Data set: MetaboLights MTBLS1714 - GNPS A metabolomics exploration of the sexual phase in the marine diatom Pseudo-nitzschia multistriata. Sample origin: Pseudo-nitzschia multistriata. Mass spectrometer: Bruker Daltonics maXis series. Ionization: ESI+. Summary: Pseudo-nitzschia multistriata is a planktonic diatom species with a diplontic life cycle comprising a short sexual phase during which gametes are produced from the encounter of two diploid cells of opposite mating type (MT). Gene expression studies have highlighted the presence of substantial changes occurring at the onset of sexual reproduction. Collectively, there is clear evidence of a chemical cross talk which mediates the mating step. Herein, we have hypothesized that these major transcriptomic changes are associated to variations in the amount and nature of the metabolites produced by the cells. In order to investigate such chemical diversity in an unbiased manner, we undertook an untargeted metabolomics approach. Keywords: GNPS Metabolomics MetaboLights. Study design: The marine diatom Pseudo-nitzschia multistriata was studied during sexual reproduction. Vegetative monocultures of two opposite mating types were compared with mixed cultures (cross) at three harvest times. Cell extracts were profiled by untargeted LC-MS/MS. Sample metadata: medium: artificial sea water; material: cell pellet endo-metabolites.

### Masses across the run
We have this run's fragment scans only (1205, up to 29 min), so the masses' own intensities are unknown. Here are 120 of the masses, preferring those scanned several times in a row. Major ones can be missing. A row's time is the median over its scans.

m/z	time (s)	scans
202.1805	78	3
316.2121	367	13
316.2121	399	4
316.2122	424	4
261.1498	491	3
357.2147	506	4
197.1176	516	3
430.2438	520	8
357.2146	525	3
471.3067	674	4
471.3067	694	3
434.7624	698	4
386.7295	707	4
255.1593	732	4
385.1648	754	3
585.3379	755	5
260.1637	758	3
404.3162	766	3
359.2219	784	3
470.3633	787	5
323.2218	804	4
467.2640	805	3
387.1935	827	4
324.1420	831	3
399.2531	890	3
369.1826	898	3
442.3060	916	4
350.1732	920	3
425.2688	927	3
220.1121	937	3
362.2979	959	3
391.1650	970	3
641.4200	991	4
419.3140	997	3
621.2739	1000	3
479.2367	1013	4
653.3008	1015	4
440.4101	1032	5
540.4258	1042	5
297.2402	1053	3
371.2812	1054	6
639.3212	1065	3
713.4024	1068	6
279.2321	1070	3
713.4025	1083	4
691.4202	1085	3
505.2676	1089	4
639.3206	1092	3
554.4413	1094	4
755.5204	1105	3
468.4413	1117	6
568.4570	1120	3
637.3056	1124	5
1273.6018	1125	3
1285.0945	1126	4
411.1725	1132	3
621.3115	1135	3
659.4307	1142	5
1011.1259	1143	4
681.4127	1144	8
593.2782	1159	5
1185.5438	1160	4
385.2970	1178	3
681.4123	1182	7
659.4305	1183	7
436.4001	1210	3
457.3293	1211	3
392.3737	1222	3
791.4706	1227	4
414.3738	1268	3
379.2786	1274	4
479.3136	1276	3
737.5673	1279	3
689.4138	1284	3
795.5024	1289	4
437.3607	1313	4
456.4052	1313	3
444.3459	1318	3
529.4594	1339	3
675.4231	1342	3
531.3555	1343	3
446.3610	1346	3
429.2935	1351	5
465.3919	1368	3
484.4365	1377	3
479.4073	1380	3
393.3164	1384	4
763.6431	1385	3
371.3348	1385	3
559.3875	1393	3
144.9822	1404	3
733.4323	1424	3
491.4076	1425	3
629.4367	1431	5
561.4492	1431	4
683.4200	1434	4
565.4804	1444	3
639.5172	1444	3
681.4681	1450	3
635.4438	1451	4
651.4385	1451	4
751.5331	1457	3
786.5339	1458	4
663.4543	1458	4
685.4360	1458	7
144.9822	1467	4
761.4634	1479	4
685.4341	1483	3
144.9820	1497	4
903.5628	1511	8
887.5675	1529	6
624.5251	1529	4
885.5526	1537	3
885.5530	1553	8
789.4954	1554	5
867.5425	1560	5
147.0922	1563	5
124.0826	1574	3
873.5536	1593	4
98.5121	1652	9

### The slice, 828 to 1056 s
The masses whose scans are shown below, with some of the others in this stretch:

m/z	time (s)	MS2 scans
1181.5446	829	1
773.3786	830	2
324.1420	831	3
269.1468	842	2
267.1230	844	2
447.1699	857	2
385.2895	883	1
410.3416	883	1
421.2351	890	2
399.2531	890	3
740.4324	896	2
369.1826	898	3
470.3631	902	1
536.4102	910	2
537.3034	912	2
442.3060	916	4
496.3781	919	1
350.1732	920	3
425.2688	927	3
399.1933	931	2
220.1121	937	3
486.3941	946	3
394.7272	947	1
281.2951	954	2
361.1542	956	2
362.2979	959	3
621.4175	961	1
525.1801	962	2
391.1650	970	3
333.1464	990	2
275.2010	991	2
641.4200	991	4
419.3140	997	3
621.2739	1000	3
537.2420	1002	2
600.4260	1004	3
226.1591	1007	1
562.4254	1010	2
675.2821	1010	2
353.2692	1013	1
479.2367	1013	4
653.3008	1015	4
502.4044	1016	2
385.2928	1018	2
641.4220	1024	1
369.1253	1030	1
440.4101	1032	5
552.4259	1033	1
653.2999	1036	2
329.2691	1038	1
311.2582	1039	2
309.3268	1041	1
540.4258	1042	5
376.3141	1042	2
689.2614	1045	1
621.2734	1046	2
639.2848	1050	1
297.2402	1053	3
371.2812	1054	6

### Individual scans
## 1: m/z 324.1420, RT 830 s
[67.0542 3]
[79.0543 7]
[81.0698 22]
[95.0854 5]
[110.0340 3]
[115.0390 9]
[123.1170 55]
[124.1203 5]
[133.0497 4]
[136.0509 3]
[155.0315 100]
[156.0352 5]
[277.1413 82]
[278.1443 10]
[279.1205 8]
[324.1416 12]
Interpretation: Ion C14H23NNaO6+, likely [M+Na]+ of C14H23NO6; structure open. Class: Fatty Acyls.
Peaks:
79.0543 C6H7+
81.0698 C6H9+
95.0854 C7H11+
115.0390 C5H7O3+
123.1170 C9H15+
155.0315 C5H8NaO4+
279.1205 C13H20NaO5+ (loss of CH3NO)
324.1416 C14H23NNaO6+ (precursor)

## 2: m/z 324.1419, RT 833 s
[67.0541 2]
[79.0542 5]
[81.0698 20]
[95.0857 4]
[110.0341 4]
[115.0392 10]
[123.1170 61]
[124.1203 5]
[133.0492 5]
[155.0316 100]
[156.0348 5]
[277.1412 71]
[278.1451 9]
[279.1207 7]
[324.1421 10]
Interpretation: Ion C14H23NNaO6+, likely [M+Na]+ of C14H23NO6; structure open. Class: Fatty Acyls.
Peaks:
79.0542 C6H7+
81.0698 C6H9+
95.0857 C7H11+
115.0392 C5H7O3+
123.1170 C9H15+
133.0492 C5H9O4+
155.0316 C5H8NaO4+
279.1207 C13H20NaO5+ (loss of CH3NO)
324.1421 C14H23NNaO6+ (precursor)

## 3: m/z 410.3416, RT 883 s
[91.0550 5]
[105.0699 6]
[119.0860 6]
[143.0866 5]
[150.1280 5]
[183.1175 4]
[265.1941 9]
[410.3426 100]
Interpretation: Tentative composition C28H44NO+.
Candidates, with the chance of each:
0.11 CCc1ccc(C(O)(CCCN(CC(C)C)CC(C)C)c2ccc(CC)cc2)cc1 as [M+H]+
0.08 CCCCNCCCCCC1=CC2CC(O)C(C=CCCc3cccc(C)c3)C2C1 as [M+H]+
0.07 CC1CCC2(C)C(C1)C(=O)CC1C3CCC4C(CN5CC(C)CCC5C4(C)O)C3CC12 as [M+H-H2O]+
0.74 other
Peaks:
91.0550 C7H7+
105.0699 C8H9+
119.0860 C9H11+
143.0866 C11H11+
150.1280 C10H16N+
183.1175 C14H15+
410.3426 C28H44NO+ (precursor)

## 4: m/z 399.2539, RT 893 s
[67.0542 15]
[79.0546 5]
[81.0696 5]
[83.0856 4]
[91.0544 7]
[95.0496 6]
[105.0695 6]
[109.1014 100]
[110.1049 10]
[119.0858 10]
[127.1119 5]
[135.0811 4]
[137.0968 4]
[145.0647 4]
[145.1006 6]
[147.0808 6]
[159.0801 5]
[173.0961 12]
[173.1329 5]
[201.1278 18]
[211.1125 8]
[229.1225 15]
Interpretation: The ion is C25H35O4+. Class: Prenol lipids.
Peaks:
67.0542 C5H7+
79.0546 C6H7+
81.0696 C6H9+
83.0856 C6H11+
91.0544 C7H7+
95.0496 C6H7O+
105.0695 C8H9+
109.1014 C8H13+
119.0858 C9H11+
127.1119 C8H15O+
135.0811 C9H11O+
137.0968 C9H13O+
145.1006 C11H13+
147.0808 C10H11O+
159.0801 C11H11O+
173.0961 C12H13O+
173.1329 C13H17+
201.1278 C14H17O+
211.1125 C15H15O+
229.1225 C15H17O2+

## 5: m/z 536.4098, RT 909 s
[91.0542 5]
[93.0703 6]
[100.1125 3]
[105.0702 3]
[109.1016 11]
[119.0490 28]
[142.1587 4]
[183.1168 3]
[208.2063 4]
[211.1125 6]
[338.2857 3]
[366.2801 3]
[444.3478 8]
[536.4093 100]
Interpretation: Tentative composition C35H54NO3+.
Peaks:
91.0542 C7H7+
93.0703 C7H9+
100.1125 C6H14N+
105.0702 C8H9+
109.1016 C8H13+
119.0490 C8H7O+
142.1587 C9H20N+
183.1168 C14H15+
208.2063 C14H26N+
211.1125 C15H15O+
338.2857 C24H36N+
366.2801 C25H36NO+
444.3478 C28H46NO3+ (loss of C7H8)
536.4093 C35H54NO3+ (precursor)

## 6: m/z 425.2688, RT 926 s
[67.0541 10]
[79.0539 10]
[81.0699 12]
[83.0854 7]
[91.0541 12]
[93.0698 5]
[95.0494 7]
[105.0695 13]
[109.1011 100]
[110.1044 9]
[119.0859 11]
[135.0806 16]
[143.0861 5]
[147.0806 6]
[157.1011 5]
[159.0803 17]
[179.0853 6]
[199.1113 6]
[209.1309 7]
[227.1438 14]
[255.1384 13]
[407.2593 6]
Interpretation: The ion is C27H37O4+. Class: Prenol lipids.
Peaks:
67.0541 C5H7+
79.0539 C6H7+
81.0699 C6H9+
83.0854 C6H11+
91.0541 C7H7+
93.0698 C7H9+
95.0494 C6H7O+
105.0695 C8H9+
109.1011 C8H13+
119.0859 C9H11+
135.0806 C9H11O+
143.0861 C11H11+
147.0806 C10H11O+
157.1011 C12H13+
159.0803 C11H11O+
179.0853 C14H11+
199.1113 C14H15O+
227.1438 C16H19O+
255.1384 C17H19O2+
407.2593 C27H35O3+ (loss of H2O)

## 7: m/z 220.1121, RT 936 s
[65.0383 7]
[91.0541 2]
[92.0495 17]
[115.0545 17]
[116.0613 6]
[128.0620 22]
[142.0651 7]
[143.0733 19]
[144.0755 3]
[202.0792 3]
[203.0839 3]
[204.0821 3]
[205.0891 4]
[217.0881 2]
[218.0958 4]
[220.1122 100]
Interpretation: The ion is C16H14N+. Class: Naphthalenes.
Peaks:
65.0383 C5H5+
91.0541 C7H7+
92.0495 C6H6N+
115.0545 C9H7+
116.0613 C9H8+•
128.0620 C10H8+•
142.0651 C10H8N+ (loss of C6H6)
143.0733 C10H9N+•
204.0821 C15H10N+ (loss of CH4)
205.0891 C15H11N+•
220.1122 C16H14N+ (precursor)

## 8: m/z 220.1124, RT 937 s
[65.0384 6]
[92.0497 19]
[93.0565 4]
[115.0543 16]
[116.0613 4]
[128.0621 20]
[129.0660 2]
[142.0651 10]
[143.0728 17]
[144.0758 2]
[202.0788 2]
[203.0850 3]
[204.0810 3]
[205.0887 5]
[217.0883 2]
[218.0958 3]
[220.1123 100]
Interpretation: The ion is C16H14N+. Class: Naphthalenes.
Peaks:
65.0384 C5H5+
92.0497 C6H6N+
93.0565 C6H7N+•
115.0543 C9H7+
116.0613 C9H8+•
128.0621 C10H8+•
142.0651 C10H8N+ (loss of C6H6)
143.0728 C10H9N+•
203.0850 C16H11+ (loss of NH3)
204.0810 C15H10N+ (loss of CH4)
205.0887 C15H11N+•
220.1123 C16H14N+ (precursor)

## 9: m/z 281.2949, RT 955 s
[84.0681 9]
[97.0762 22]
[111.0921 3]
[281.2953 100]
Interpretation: Ion C18H37N2+, likely [M+H]+ of C18H36N2; structure open.
Candidates for C18H36N2 [M+H]+, with the chance of each:
0.48 2-pentadecyl-4,5-dihydro-1H-imidazole, CCCCCCCCCCCCCCCC1=NCCN1
0.52 other
Peaks:
97.0762 C5H9N2+
111.0921 C6H11N2+
281.2953 C18H37N2+ (precursor)

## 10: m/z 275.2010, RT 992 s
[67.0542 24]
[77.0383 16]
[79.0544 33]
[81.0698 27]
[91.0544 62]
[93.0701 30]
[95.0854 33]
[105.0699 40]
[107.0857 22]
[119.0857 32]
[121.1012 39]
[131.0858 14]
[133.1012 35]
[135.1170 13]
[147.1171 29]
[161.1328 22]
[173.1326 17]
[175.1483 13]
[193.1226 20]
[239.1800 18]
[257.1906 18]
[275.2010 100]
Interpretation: The ion is C18H27O2+. Class: Fatty Acyls.
Peaks:
67.0542 C5H7+
77.0383 C6H5+
79.0544 C6H7+
81.0698 C6H9+
91.0544 C7H7+
93.0701 C7H9+
95.0854 C7H11+
105.0699 C8H9+
107.0857 C8H11+
119.0857 C9H11+
121.1012 C9H13+
131.0858 C10H11+
133.1012 C10H13+
135.1170 C10H15+
147.1171 C11H15+
161.1328 C12H17+
173.1326 C13H17+
175.1483 C13H19+
193.1226 C12H17O2+ (loss of C6H10)
239.1800 C18H23+ (loss of 2 H2O)
257.1906 C18H25O+ (loss of H2O)
275.2010 C18H27O2+ (precursor)

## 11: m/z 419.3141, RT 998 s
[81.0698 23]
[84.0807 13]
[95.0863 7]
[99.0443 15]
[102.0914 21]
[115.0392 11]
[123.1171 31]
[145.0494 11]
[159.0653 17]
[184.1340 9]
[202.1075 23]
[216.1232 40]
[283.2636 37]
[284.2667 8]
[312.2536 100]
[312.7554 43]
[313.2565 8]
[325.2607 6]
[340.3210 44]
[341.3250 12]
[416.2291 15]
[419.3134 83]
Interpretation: By mass alone: 123.1171 C9H15+, 115.0392 C5H7O3+, 102.0914 C5H12NO+, 99.0443 C5H7O2+, 95.0863 C7H11+, 84.0807 C5H10N+, 81.0698 C6H9+.

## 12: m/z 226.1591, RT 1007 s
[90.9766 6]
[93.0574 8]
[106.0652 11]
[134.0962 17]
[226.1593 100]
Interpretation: The ion is C16H20N+.
Peaks:
93.0574 C6H7N+•
106.0652 C7H8N+
134.0962 C9H12N+ (loss of C7H8)
226.1593 C16H20N+ (precursor)

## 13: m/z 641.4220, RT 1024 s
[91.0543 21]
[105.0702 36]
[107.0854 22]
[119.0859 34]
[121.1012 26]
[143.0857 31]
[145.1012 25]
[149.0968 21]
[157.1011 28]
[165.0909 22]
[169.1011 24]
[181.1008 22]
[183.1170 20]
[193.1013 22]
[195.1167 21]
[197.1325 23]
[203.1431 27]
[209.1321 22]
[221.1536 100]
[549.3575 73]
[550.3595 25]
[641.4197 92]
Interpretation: Tentative formulas, best first: C42H57O5+, score 0.20. By mass alone: 169.1011 C13H13+, 157.1011 C12H13+, 149.0968 C10H13O+, 145.1012 C11H13+, 143.0857 C11H11+, 121.1012 C9H13+, 119.0859 C9H11+, 107.0854 C8H11+, 105.0702 C8H9+, 91.0543 C7H7+. Commonly read as 91.0543 (benzyl or tropylium), though other structures fit.

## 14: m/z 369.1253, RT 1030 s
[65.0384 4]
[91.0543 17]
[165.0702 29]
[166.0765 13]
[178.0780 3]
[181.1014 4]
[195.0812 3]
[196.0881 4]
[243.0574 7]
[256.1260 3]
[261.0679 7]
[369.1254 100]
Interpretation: Ion C21H22O4P+, likely [M+H]+ of C21H21O4P; structure open. Class: Organic phosphoric acids and derivatives.
Candidates for C21H21O4P [M+H]+, with the chance of each:
0.23 Tris(4-methylphenyl) phosphate, Cc1ccc(OP(=O)(Oc2ccc(C)cc2)Oc2ccc(C)cc2)cc1
0.16 Tri-o-tolyl phosphate, Cc1ccccc1OP(=O)(Oc1ccccc1C)Oc1ccccc1C
0.16 Tri-m-Tolyl Phosphate, Cc1cccc(OP(=O)(Oc2cccc(C)c2)Oc2cccc(C)c2)c1
0.45 other
Peaks:
65.0384 C5H5+
91.0543 C7H7+
165.0702 C13H9+
181.1014 C14H13+
195.0812 C14H11O+
196.0881 C14H12O+•
261.0679 C14H14O3P+
369.1254 C21H22O4P+ (precursor)

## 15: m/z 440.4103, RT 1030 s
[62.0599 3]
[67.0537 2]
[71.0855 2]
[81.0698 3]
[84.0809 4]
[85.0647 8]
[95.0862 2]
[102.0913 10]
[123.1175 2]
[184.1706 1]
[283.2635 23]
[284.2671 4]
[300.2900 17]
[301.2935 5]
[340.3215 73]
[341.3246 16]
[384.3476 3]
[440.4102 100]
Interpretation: Ion C27H54NO3+, likely [M+H]+ of C27H53NO3; structure open. Class: Fatty Acyls.
Candidates for C27H53NO3 [M+H]+, with the chance of each:
0.20 CCCCCCCCCCCCCCCC(=O)OCCN1C(C)(C)CC(O)CC1(C)C (in silico)
0.80 other
Peaks:
81.0698 C6H9+
84.0809 C5H10N+
85.0647 C5H9O+
102.0913 C5H12NO+
283.2635 C18H35O2+
300.2900 C18H38NO2+
340.3215 C21H42NO2+
440.4102 C27H54NO3+ (precursor)

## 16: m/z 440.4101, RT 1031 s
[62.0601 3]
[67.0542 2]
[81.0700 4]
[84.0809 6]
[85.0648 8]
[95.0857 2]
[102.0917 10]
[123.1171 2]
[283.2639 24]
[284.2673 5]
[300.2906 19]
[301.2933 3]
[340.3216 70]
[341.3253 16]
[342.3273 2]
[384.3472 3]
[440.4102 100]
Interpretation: Ion C27H54NO3+, likely [M+H]+ of C27H53NO3; structure open. Class: Fatty Acyls.
Candidates for C27H53NO3 [M+H]+, with the chance of each:
0.20 CCCCCCCCCCCCCCCC(=O)OCCN1C(C)(C)CC(O)CC1(C)C (in silico)
0.80 other
Peaks:
81.0700 C6H9+
84.0809 C5H10N+
85.0648 C5H9O+
102.0917 C5H12NO+
283.2639 C18H35O2+
300.2906 C18H38NO2+
340.3216 C21H42NO2+
384.3472 C23H46NO3+ (loss of C4H8)
440.4102 C27H54NO3+ (precursor)

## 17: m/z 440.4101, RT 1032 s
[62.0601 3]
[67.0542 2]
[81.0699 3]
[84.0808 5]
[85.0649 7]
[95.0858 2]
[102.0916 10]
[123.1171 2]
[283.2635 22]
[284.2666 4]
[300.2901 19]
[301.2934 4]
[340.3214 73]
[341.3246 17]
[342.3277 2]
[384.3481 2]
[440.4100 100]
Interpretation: Ion C27H54NO3+, likely [M+H]+ of C27H53NO3; structure open.
Candidates for C27H53NO3 [M+H]+, with the chance of each:
0.20 CCCCCCCCCCCCCCCC(=O)OCCN1C(C)(C)CC(O)CC1(C)C (in silico)
0.80 other
Peaks:
81.0699 C6H9+
84.0808 C5H10N+
85.0649 C5H9O+
102.0916 C5H12NO+
283.2635 C18H35O2+
300.2901 C18H38NO2+
340.3214 C21H42NO2+
440.4100 C27H54NO3+ (precursor)

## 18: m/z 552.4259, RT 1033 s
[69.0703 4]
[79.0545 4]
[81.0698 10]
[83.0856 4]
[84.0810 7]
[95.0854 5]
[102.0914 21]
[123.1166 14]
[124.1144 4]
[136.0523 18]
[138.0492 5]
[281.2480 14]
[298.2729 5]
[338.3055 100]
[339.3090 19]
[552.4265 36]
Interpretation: Tentative formulas, best first: C32H58NO6+, score 0.84. If C32H58NO6+: assigned product ions: 338.3055 C21H40NO2+, 281.2480 C18H33O2+, 123.1166 C9H15+, 95.0854 C7H11+, 83.0856 C6H11+, 81.0698 C6H9+, 69.0703 C5H9+.

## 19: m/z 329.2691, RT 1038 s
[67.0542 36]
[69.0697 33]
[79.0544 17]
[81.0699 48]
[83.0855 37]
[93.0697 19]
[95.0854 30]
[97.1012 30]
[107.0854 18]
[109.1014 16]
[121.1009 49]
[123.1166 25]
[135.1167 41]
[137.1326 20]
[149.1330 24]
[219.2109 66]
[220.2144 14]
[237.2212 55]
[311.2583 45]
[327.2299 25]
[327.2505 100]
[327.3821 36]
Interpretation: The ion is C19H37O4+. Class: Glycerolipids.
Peaks:
67.0542 C5H7+
69.0697 C5H9+
79.0544 C6H7+
81.0699 C6H9+
83.0855 C6H11+
93.0697 C7H9+
95.0854 C7H11+
97.1012 C7H13+
107.0854 C8H11+
109.1014 C8H13+
121.1009 C9H13+
123.1166 C9H15+
135.1167 C10H15+
137.1326 C10H17+
149.1330 C11H17+
219.2109 C16H27+
237.2212 C16H29O+ (loss of C3H8O3)
311.2583 C19H35O3+ (loss of H2O)

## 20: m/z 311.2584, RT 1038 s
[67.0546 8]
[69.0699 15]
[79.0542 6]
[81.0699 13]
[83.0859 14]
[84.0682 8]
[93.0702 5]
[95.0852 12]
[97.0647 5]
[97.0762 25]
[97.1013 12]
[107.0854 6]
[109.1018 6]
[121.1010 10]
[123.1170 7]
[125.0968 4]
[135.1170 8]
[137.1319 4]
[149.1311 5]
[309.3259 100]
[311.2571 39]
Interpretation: The ion is C19H35O3+.

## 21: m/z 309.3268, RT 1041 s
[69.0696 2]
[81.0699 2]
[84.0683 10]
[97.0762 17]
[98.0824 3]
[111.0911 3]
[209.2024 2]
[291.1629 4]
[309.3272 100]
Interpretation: Ion C20H41N2+, likely [M+H]+ of C20H40N2; structure open.
Candidates for C20H40N2 [M+H]+, with the chance of each:
0.47 2-heptadecyl-4,5-dihydro-1H-imidazole, CCCCCCCCCCCCCCCCCC1=NCCN1
0.13 2-(15-methylhexadecyl)-4,5-dihydro-1H-imidazole, CC(C)CCCCCCCCCCCCCCC1=NCCN1
0.40 other
Peaks:
69.0696 C5H9+
81.0699 C6H9+
97.0762 C5H9N2+
111.0911 C6H11N2+
209.2024 C13H25N2+
309.3272 C20H41N2+ (precursor)

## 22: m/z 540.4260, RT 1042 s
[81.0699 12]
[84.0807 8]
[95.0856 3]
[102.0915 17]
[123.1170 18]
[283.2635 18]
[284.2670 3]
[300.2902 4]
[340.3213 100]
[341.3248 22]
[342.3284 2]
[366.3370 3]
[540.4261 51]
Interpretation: Ion C31H58NO6+, likely [M+H]+ of C31H57NO6; structure open. Class: Fatty Acyls.
Candidates for C31H57NO6 [M+H]+, with the chance of each:
0.23 CCCCCCCCCCCCCCCC(=O)OCCN1C(C)(C)CC(OC(=O)CCC(=O)O)CC1(C)C (in silico)
0.77 other
Peaks:
81.0699 C6H9+
84.0807 C5H10N+
102.0915 C5H12NO+
123.1170 C9H15+
283.2635 C18H35O2+
300.2902 C18H38NO2+
340.3213 C21H42NO2+
540.4261 C31H58NO6+ (precursor)

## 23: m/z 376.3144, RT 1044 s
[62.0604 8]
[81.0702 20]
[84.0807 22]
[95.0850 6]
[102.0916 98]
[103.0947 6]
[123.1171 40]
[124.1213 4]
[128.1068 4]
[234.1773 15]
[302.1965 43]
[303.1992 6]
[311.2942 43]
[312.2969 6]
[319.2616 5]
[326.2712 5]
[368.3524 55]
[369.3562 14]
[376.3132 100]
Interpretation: By mass alone: 123.1171 C9H15+, 102.0916 C5H12NO+, 95.0850 C7H11+, 84.0807 C5H10N+, 81.0702 C6H9+, 62.0604 C2H8NO+. Commonly read as 84.0807 (lysine or pipecolate immonium), though other structures fit.

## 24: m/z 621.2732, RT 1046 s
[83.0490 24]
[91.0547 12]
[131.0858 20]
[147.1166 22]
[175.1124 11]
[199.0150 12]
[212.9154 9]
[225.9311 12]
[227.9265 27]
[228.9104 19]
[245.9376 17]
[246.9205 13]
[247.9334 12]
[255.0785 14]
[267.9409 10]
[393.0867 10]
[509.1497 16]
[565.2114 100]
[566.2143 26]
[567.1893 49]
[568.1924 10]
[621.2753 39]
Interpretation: Precursor loses C4H8 to 565.2114. By mass alone: 147.1166 C11H15+, 131.0858 C10H11+, 91.0547 C7H7+.

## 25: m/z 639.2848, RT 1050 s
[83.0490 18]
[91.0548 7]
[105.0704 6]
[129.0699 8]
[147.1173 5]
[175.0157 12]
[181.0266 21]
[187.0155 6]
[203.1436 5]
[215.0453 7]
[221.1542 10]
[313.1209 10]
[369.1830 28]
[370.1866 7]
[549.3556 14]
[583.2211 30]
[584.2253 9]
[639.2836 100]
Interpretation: Precursor loses C4H8 to 583.2211. By mass alone: 147.1173 C11H15+, 129.0699 C10H9+, 105.0704 C8H9+, 91.0548 C7H7+. Commonly read as 91.0548 (benzyl or tropylium), though other structures fit.

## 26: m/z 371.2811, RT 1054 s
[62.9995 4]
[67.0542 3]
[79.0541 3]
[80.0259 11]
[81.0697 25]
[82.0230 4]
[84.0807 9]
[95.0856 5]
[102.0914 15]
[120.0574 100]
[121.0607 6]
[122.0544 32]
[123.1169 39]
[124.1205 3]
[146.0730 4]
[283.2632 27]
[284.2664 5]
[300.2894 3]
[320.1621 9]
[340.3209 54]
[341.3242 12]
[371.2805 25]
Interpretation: By mass alone: 123.1169 C9H15+, 102.0914 C5H12NO+, 84.0807 C5H10N+, 81.0697 C6H9+.

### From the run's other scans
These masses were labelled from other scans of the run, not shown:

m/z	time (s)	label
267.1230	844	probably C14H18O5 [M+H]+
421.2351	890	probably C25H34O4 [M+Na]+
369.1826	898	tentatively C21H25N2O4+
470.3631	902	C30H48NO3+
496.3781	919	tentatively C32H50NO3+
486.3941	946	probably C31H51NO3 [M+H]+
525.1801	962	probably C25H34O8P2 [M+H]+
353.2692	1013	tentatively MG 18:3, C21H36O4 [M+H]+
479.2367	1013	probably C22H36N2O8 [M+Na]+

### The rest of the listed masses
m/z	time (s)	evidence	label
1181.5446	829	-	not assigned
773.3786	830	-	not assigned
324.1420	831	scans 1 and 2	probably C14H23NO6 [M+Na]+
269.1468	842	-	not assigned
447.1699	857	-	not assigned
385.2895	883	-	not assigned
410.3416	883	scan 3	tentatively C28H44NO+
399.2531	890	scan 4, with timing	probably [M+H]+ of the molecule that gives 421.2351 (C25H34O4)
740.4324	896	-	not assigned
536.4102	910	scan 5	tentatively C35H54NO3+
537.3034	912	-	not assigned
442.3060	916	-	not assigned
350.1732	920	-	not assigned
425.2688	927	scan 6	C27H37O4+
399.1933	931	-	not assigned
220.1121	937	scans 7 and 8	C16H14N+
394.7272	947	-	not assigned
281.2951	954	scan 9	probably C18H36N2 [M+H]+
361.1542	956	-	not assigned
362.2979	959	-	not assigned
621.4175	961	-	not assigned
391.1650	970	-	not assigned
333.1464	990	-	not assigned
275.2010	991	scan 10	C18H27O2+
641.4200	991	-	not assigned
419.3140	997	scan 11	not assigned
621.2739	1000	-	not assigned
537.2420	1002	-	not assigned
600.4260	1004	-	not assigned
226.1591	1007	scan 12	C16H20N+
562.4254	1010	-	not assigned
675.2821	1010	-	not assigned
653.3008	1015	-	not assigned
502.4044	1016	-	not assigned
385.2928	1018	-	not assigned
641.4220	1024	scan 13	not assigned
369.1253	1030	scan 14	probably C21H21O4P [M+H]+
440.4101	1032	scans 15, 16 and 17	probably C27H53NO3 [M+H]+
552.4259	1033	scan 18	not assigned
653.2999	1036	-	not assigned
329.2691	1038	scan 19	C19H37O4+
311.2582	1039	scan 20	probably C19H35O3+
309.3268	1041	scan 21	probably C20H40N2 [M+H]+
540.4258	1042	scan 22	probably C31H57NO6 [M+H]+
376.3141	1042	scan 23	not assigned
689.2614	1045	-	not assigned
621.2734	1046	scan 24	not assigned
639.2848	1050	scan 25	not assigned
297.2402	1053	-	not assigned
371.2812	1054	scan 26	not assigned

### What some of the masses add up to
- At 890 s, 2 masses probably come from one molecule, C25H34O4: 421.2351 [M+Na]+ and 399.2531 [M+H]+.